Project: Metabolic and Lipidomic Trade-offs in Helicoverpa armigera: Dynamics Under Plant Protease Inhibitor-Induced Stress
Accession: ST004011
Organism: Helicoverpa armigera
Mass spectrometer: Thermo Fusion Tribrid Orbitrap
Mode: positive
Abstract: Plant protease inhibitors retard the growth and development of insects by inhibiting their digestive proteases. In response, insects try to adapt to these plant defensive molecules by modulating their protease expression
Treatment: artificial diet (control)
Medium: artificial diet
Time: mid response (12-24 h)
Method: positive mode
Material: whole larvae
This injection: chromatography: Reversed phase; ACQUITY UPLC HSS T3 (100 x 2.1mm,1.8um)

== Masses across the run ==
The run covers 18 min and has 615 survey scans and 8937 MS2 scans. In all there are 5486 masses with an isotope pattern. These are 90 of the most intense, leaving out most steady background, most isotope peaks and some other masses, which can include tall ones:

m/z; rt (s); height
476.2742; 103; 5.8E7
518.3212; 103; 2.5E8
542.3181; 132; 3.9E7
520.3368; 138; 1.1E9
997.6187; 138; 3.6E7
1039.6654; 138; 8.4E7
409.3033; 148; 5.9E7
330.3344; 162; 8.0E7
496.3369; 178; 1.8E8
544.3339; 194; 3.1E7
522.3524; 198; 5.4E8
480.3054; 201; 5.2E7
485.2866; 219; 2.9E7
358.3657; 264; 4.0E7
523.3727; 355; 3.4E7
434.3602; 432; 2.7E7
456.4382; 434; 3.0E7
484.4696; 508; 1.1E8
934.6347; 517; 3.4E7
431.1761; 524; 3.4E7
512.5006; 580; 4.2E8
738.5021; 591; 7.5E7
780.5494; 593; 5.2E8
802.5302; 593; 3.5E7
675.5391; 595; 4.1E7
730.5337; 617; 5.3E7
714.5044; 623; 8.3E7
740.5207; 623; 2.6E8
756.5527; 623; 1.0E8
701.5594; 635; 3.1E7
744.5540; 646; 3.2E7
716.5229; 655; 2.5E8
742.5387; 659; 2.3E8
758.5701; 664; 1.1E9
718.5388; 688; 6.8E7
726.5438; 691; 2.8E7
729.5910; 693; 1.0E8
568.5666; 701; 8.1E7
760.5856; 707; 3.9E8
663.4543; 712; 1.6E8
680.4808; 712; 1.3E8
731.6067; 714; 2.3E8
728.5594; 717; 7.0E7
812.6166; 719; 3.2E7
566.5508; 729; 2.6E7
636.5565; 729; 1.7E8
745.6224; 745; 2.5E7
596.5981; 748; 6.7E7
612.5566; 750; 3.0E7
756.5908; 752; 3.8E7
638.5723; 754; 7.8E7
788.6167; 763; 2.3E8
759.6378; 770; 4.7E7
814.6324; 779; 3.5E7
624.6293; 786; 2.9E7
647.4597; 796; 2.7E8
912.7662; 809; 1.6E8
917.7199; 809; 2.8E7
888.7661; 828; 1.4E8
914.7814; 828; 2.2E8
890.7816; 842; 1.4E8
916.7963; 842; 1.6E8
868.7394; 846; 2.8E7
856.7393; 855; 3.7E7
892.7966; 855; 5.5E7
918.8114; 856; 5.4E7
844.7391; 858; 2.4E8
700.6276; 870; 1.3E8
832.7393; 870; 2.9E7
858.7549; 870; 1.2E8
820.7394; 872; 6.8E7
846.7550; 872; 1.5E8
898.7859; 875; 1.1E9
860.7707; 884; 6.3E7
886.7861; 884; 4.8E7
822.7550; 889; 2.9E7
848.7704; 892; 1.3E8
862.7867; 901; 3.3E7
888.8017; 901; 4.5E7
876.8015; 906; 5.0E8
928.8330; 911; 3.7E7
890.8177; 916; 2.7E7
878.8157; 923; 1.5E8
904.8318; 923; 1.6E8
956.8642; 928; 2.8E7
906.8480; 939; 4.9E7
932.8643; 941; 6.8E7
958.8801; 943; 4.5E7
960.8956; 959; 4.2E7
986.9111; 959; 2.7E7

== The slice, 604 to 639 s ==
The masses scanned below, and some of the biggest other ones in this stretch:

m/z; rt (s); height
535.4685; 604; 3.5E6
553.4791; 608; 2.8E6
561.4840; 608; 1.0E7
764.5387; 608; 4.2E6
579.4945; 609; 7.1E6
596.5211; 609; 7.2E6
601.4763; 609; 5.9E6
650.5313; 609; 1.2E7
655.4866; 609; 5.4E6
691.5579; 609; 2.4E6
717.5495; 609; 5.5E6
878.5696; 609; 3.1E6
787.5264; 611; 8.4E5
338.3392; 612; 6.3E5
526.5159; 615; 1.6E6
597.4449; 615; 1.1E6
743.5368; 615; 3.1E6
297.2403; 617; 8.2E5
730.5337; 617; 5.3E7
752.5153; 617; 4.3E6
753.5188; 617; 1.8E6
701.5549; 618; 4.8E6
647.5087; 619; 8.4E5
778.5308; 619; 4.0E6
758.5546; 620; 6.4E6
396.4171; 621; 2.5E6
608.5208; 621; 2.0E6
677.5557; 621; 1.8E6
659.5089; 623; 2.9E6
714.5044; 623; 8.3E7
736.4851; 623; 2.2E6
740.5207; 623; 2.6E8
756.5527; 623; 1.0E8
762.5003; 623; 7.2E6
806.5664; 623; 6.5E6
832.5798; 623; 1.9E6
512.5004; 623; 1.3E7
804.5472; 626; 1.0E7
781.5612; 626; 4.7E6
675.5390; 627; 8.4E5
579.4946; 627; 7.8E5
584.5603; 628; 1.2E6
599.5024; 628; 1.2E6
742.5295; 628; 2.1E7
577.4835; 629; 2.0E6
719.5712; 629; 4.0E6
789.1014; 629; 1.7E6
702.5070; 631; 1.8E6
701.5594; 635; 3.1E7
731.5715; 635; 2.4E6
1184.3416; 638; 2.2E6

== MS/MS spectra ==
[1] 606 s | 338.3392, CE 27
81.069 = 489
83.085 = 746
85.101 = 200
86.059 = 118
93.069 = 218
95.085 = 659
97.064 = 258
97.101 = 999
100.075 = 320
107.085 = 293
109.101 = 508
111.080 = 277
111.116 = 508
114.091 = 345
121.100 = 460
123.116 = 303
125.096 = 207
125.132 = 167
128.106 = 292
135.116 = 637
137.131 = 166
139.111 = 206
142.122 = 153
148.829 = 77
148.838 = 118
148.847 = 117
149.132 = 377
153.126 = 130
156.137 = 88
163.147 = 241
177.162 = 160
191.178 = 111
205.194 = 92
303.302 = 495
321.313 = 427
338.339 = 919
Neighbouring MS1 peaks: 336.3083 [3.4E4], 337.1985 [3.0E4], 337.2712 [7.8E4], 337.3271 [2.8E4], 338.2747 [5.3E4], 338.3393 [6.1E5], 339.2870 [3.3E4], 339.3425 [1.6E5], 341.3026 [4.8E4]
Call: Ion C22H44NO+, likely [M+H]+ of C22H43NO; structure open.
Assigned peaks: 338.339: C22H44NO+ precursor; 321.313: C22H41O+ (loss of NH3); 303.302: C22H39+ (loss of H2O + NH3); 177.162: C13H21+; 163.147: C12H19+; 156.137: C9H18NO+ (loss of C13H26); 153.126: C10H17O+ (loss of C12H27N); 149.132: C11H17+; 142.122: C8H16NO+ (loss of C14H28); 139.111: C9H15O+ (loss of C13H29N); 137.131: C10H17+; 135.116: C10H15+; 128.106: C7H14NO+; 125.132: C9H17+; 125.096: C8H13O+; 123.116: C9H15+; 121.100: C9H13+; 114.091: C6H12NO+; 111.116: C8H15+; 111.080: C7H11O+; 109.101: C8H13+; 107.085: C8H11+; 100.075: C5H10NO+; 97.101: C7H13+; 97.064: C6H9O+; 95.085: C7H11+; 93.069: C7H9+; 86.059: C4H8NO+; 85.101: C6H13+; 83.085: C6H11+; 81.069: C6H9+

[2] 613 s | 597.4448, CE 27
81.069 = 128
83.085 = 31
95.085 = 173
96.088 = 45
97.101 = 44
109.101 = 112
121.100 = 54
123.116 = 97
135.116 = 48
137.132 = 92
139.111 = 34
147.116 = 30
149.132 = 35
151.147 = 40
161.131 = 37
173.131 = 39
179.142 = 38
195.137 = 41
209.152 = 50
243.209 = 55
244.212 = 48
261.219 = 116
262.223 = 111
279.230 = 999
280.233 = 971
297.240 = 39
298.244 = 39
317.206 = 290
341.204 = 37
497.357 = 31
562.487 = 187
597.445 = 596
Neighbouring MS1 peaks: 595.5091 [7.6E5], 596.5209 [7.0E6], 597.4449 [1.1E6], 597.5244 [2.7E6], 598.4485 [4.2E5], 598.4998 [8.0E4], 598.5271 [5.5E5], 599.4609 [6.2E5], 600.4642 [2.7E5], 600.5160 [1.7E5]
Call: Low-mass fragments fit 137.132 C10H17+, 123.116 C9H15+, 121.100 C9H13+, 109.101 C8H13+, 95.085 C7H11+, 81.069 C6H9+. The spectrum may be mixed.

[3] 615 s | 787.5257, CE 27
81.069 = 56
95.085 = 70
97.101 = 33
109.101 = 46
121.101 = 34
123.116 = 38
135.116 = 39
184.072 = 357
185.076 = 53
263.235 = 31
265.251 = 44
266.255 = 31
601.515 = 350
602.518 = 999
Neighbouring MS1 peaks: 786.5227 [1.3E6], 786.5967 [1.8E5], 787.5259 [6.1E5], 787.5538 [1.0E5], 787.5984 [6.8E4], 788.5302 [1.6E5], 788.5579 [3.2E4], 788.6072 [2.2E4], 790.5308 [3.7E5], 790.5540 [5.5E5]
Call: Probably PS 36:3, C42H76NO10P, as [M+H]+. The selected precursor is its M+1 isotope peak.

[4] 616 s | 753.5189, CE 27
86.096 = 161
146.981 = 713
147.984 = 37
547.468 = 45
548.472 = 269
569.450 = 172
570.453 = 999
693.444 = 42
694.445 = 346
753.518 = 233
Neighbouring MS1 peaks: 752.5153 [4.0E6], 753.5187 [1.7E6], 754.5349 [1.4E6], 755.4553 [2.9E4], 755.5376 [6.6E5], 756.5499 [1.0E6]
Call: Probably PC 32:2, C40H76NO8P, as [M+Na]+. The selected precursor is its M+1 isotope peak.

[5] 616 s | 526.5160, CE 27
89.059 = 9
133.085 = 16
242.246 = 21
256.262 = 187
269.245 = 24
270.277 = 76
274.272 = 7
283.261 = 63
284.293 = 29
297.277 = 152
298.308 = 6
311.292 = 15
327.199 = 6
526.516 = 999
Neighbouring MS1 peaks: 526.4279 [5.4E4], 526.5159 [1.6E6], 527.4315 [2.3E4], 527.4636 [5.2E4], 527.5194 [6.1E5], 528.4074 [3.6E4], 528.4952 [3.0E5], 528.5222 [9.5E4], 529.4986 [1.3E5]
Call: Tentative composition C33H68NO3+.
Assigned peaks: 526.516: C33H68NO3+ precursor; 311.292: C20H39O2+; 297.277: C19H37O2+; 284.293: C18H38NO+; 283.261: C18H35O2+; 270.277: C17H36NO+; 269.245: C17H33O2+; 256.262: C16H34NO+; 242.246: C15H32NO+

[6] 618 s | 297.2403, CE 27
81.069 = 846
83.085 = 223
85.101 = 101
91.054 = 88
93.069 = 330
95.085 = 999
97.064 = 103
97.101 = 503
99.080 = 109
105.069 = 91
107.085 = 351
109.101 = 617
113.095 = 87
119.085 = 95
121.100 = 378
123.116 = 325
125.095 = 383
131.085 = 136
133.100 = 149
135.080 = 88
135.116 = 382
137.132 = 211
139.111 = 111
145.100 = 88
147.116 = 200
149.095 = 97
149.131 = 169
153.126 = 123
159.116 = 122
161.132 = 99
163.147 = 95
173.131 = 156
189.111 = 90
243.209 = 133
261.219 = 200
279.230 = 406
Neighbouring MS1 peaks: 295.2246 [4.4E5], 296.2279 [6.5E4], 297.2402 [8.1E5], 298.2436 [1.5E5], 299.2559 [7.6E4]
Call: Tentative composition C18H33O3+. A better scan would help confirm this.
Assigned peaks: 279.230: C18H31O2+ (loss of H2O); 261.219: C18H29O+ (loss of 2 H2O); 243.209: C18H27+ (loss of 3 H2O); 163.147: C12H19+ (loss of C6H14O3); 161.132: C12H17+; 159.116: C12H15+; 153.126: C10H17O+ (loss of C8H16O2); 149.131: C11H17+ (loss of C7H16O3); 149.095: C10H13O+; 147.116: C11H15+; 145.100: C11H13+; 139.111: C9H15O+ (loss of C9H18O2); 137.132: C10H17+ (loss of C8H16O3); 135.116: C10H15+ (loss of C8H18O3); 135.080: C9H11O+; 133.100: C10H13+; 131.085: C10H11+; 125.095: C8H13O+ (loss of C10H20O2); 123.116: C9H15+ (loss of C9H18O3); 121.100: C9H13+ (loss of C9H20O3); 119.085: C9H11+; 113.095: C7H13O+ (loss of C11H20O2); 109.101: C8H13+ (loss of C10H20O3); 107.085: C8H11+ (loss of C10H22O3); 105.069: C8H9+; 99.080: C6H11O+ (loss of C12H22O2); 97.101: C7H13+; 97.064: C6H9O+; 95.085: C7H11+; 93.069: C7H9+; 91.054: C7H7+; 85.101: C6H13+; 83.085: C6H11+; 81.069: C6H9+

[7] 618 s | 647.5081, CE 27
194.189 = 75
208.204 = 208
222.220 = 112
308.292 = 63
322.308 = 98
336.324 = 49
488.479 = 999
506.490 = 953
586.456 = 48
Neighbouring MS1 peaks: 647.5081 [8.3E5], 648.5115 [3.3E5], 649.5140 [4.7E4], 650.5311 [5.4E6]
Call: Tentatively the lipid PE-Cer 33:1;O2 (C35H71N2O6P, [M+H]+). A better scan would help confirm this.
Assigned peaks: 586.456: C33H65NO5P+ (loss of C2H7NO); 506.490: C33H64NO2+ (loss of C2H8NO4P); 488.479: C33H62NO+; 336.324: C22H42NO+; 322.308: C21H40NO+; 308.292: C20H38NO+; 222.220: C15H28N+; 208.204: C14H26N+; 194.189: C13H24N+

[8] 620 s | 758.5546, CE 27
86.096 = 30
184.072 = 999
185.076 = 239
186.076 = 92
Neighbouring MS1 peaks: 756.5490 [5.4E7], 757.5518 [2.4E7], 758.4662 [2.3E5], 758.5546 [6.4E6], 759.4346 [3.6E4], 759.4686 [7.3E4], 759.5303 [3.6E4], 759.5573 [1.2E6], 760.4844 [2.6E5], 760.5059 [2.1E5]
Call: Probably PC 34:3, C42H78NO8P, as [M+H]+. The selected precursor is its M+2 isotope peak.

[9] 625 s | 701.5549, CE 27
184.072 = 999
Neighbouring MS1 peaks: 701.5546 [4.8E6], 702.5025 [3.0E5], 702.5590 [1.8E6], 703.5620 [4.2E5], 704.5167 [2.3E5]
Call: Ion C39H78N2O6P+, likely [M+H]+ of C39H77N2O6P; structure open. Class: Sphingolipids.
Assigned peaks: 184.072: C5H15NO4P+

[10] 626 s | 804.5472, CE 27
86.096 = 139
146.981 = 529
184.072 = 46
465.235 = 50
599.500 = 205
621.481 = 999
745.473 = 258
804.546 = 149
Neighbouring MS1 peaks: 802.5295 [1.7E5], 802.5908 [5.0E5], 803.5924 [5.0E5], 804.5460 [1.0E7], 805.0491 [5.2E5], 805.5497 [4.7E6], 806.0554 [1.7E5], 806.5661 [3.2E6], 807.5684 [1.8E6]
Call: Ion C44H80NNaO8P+, likely [M+Na]+ of C44H80NO8P; structure open.
Assigned peaks: 804.546: C44H80NNaO8P+ precursor; 745.473: C41H71NaO8P+ (loss of C3H9N); 146.981: C2H5NaO4P+; 86.096: C5H12N+

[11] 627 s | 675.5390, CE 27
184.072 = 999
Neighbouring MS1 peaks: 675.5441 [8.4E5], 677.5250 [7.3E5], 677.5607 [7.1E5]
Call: Ion C37H76N2O6P+, likely [M+H]+ of C37H75N2O6P; structure open.
Assigned peaks: 184.072: C5H15NO4P+

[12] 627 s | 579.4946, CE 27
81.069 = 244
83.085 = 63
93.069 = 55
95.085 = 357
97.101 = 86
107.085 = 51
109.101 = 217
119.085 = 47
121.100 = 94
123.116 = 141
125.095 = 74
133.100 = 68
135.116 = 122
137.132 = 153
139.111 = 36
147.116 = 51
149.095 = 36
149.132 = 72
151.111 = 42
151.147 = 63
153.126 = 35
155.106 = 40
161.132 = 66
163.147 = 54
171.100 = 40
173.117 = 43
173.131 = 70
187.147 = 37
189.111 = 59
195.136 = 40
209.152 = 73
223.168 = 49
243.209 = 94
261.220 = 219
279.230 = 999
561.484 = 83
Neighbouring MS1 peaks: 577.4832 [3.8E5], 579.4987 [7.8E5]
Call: Ion C36H67O5+, likely [M+H]+ of C36H66O5; structure open.
Structure candidates for C36H66O5 [M+H]+, most likely first: CCCCCCC(O)CC=CCCCCCCCC(=O)OC(CC=CCCCCCCCC(=O)O)CCCCCC: 14%; CCCCCCC(CCCCCCCCCCC(=O)O)OC(=O)CCCCCCCC=CCC1OC1CCCCC (in silico): 7%; CCCCCC=CCC(CCCCCCCCC(=O)O)OC(CC=CCCCCC)CCCCCCCCC(=O)O: 5%; CCCCCC=CCCC(CCCCCCCC(=O)O)OC(CCC=CCCCCC)CCCCCCCC(=O)O: 3%; other: 71%
Assigned peaks: 561.484: C36H65O4+ (loss of H2O); 279.230: C18H31O2+; 261.220: C18H29O+; 243.209: C18H27+; 223.168: C14H23O2+; 209.152: C13H21O2+; 195.136: C12H19O2+; 189.111: C9H17O4+; 173.131: C13H17+; 173.117: C9H17O3+; 163.147: C12H19+; 161.132: C12H17+; 151.147: C11H19+; 151.111: C10H15O+; 149.132: C11H17+; 147.116: C11H15+; 137.132: C10H17+; 135.116: C10H15+; 133.100: C10H13+; 125.095: C8H13O+; 123.116: C9H15+; 121.100: C9H13+; 119.085: C9H11+; 109.101: C8H13+; 107.085: C8H11+; 97.101: C7H13+; 95.085: C7H11+; 93.069: C7H9+; 83.085: C6H11+; 81.069: C6H9+

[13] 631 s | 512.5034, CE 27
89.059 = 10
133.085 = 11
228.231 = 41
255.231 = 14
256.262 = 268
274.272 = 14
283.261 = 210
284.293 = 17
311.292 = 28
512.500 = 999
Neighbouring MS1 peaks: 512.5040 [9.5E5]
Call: The ion is C32H66NO3+.
Assigned peaks: 512.500: C32H66NO3+ precursor; 311.292: C20H39O2+; 284.293: C18H38NO+; 283.261: C18H35O2+; 274.272: C16H36NO2+; 256.262: C16H34NO+; 255.231: C16H31O2+; 228.231: C14H30NO+

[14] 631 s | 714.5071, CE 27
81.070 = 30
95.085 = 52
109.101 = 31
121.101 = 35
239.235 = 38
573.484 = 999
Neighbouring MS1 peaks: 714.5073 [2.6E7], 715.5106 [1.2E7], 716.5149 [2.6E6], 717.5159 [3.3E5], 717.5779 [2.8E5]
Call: phosphatidylethanolamine; PE 34:3; C39H72NO8P; [M+H]+.
Assigned peaks: 573.484: C37H65O4+ (loss of C2H8NO4P); 95.085: C7H11+

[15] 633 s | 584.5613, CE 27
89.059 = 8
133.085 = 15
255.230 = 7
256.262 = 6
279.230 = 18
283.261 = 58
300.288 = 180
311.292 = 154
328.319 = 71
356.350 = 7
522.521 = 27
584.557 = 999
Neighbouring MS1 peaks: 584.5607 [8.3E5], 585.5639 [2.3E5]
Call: Tentative composition C36H74NO4+.
Assigned peaks: 584.557: C36H74NO4+ precursor; 522.521: C34H68NO2+ (loss of C2H6O2); 328.319: C20H42NO2+; 311.292: C20H39O2+; 300.288: C18H38NO2+; 283.261: C18H35O2+; 279.230: C18H31O2+

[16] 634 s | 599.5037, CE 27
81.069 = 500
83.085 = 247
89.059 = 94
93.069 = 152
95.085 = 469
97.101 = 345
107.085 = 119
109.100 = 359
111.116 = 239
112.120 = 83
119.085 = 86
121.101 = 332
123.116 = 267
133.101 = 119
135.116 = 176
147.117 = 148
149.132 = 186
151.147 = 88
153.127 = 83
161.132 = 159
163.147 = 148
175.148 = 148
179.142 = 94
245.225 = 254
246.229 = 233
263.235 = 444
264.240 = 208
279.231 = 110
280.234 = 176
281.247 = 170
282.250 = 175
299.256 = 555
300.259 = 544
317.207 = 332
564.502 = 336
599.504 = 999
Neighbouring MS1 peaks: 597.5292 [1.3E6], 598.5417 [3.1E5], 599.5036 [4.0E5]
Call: Tentative composition C39H67O4+.
Assigned peaks: 599.504: C39H67O4+ precursor; 299.256: C18H35O3+; 281.247: C18H33O2+; 279.231: C18H31O2+; 263.235: C18H31O+; 245.225: C18H29+; 179.142: C12H19O+; 175.148: C13H19+; 163.147: C12H19+; 161.132: C12H17+; 153.127: C10H17O+; 151.147: C11H19+; 149.132: C11H17+; 147.117: C11H15+; 135.116: C10H15+; 133.101: C10H13+; 123.116: C9H15+; 121.101: C9H13+; 119.085: C9H11+; 111.116: C8H15+; 109.100: C8H13+; 107.085: C8H11+; 97.101: C7H13+; 95.085: C7H11+; 93.069: C7H9+; 83.085: C6H11+; 81.069: C6H9+

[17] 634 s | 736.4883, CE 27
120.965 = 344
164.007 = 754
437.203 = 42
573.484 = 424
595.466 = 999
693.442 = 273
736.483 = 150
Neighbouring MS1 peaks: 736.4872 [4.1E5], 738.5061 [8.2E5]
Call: Elutes with scan 14, and the two masses fit one molecule, C39H72NO8P, as [M+H]+ there and [M+Na]+ here. The ion is then C39H72NNaO8P+.
Assigned peaks: 736.483: C39H72NNaO8P+ precursor; 693.442: C37H67NaO8P+ (loss of C2H5N); 595.466: C37H64NaO4+ (loss of C2H8NO4P); 437.203: C21H35NaO6P+; 164.007: C2H8NNaO4P+

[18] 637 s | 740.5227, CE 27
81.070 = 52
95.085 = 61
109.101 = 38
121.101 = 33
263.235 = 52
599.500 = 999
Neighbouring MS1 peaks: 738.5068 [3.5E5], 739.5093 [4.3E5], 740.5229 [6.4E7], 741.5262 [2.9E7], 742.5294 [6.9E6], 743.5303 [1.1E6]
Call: phosphatidylethanolamine; PE 36:4; C41H74NO8P; [M+H]+. Sum composition; the individual chains are not resolved.
Assigned peaks: 599.500: C39H67O4+ (loss of C2H8NO4P); 263.235: C18H31O+; 95.085: C7H11+; 81.070: C6H9+

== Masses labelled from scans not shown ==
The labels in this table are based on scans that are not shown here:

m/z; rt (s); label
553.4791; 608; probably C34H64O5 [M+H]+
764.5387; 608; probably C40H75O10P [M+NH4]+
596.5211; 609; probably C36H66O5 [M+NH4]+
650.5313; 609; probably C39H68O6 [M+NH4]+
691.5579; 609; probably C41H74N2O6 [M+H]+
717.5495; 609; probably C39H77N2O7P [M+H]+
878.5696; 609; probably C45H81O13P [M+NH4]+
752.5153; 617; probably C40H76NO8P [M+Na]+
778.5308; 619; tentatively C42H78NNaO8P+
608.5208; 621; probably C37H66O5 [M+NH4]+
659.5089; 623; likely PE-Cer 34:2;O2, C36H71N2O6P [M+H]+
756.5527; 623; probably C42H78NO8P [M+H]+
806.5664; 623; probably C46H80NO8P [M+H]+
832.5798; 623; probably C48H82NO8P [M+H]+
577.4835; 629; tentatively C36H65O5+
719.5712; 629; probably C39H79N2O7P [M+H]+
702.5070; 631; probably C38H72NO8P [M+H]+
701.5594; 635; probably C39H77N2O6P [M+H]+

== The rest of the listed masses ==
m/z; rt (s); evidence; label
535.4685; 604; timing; probably [M+H-H2O]+ of the molecule that gives 553.4791 (C34H64O5)
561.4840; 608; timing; probably [M+H-H2O]+ of the molecule that gives 596.5211 (C36H66O5)
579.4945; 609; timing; probably [M+H]+ of the molecule that gives 596.5211 (C36H66O5)
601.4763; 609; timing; probably [M+Na]+ of the molecule that gives 596.5211 (C36H66O5)
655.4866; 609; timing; probably [M+Na]+ of the molecule that gives 650.5313 (C39H68O6)
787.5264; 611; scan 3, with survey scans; probably an isotope peak of 786.5224
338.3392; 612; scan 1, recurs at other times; probably C22H43NO [M+H]+ (perhaps background, or a peak's tail)
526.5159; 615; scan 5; tentatively C33H68NO3+
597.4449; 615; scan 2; unknown
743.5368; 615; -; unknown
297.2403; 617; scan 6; tentatively C18H33O3+
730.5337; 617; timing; probably [M+H]+ of the molecule that gives 752.5153 (C40H76NO8P)
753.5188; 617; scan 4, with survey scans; probably an isotope peak of 752.5153
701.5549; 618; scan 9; probably C39H77N2O6P [M+H]+
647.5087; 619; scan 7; tentatively PE-Cer 33:1;O2, C35H71N2O6P [M+H]+
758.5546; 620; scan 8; perhaps an isotope peak of C42H79NO8P+
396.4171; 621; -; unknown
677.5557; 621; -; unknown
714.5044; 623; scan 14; PE 34:3, C39H72NO8P [M+H]+
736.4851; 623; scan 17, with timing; probably [M+Na]+ of the molecule that gives 714.5044 (PE 34:3)
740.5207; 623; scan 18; PE 36:4, C41H74NO8P [M+H]+
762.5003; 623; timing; probably [M+Na]+ of the molecule that gives 740.5207 (PE 36:4)
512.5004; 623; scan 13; C32H66NO3+
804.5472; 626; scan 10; probably C44H80NO8P [M+Na]+
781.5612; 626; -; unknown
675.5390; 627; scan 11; probably C37H75N2O6P [M+H]+
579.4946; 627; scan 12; probably C36H66O5 [M+H]+
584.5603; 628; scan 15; tentatively C36H74NO4+
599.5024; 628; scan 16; tentatively C39H67O4+
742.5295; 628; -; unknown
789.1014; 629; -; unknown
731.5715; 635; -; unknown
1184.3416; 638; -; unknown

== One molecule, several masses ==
- At 608 s, 2 masses probably come from one molecule, C34H64O5: 553.4791 [M+H]+ and 535.4685 [M+H-H2O]+.
- At 609 s, 2 masses probably come from one molecule, C39H68O6: 650.5313 [M+NH4]+ and 655.4866 [M+Na]+.
- At 609 s, 4 masses probably come from one molecule, C36H66O5: 596.5211 [M+NH4]+, 579.4945 [M+H]+, 601.4763 [M+Na]+ and 561.4840 [M+H-H2O]+.
- At 617 s, 2 masses probably come from one molecule, C40H76NO8P: 752.5153 [M+Na]+ and 730.5337 [M+H]+.
- At 623 s, 2 masses probably come from one molecule, PE 36:4 (C41H74NO8P): 740.5207 [M+H]+ and 762.5003 [M+Na]+.
- At 623 s, 2 masses probably come from one molecule, PE 34:3 (C39H72NO8P): 714.5044 [M+H]+ and 736.4851 [M+Na]+.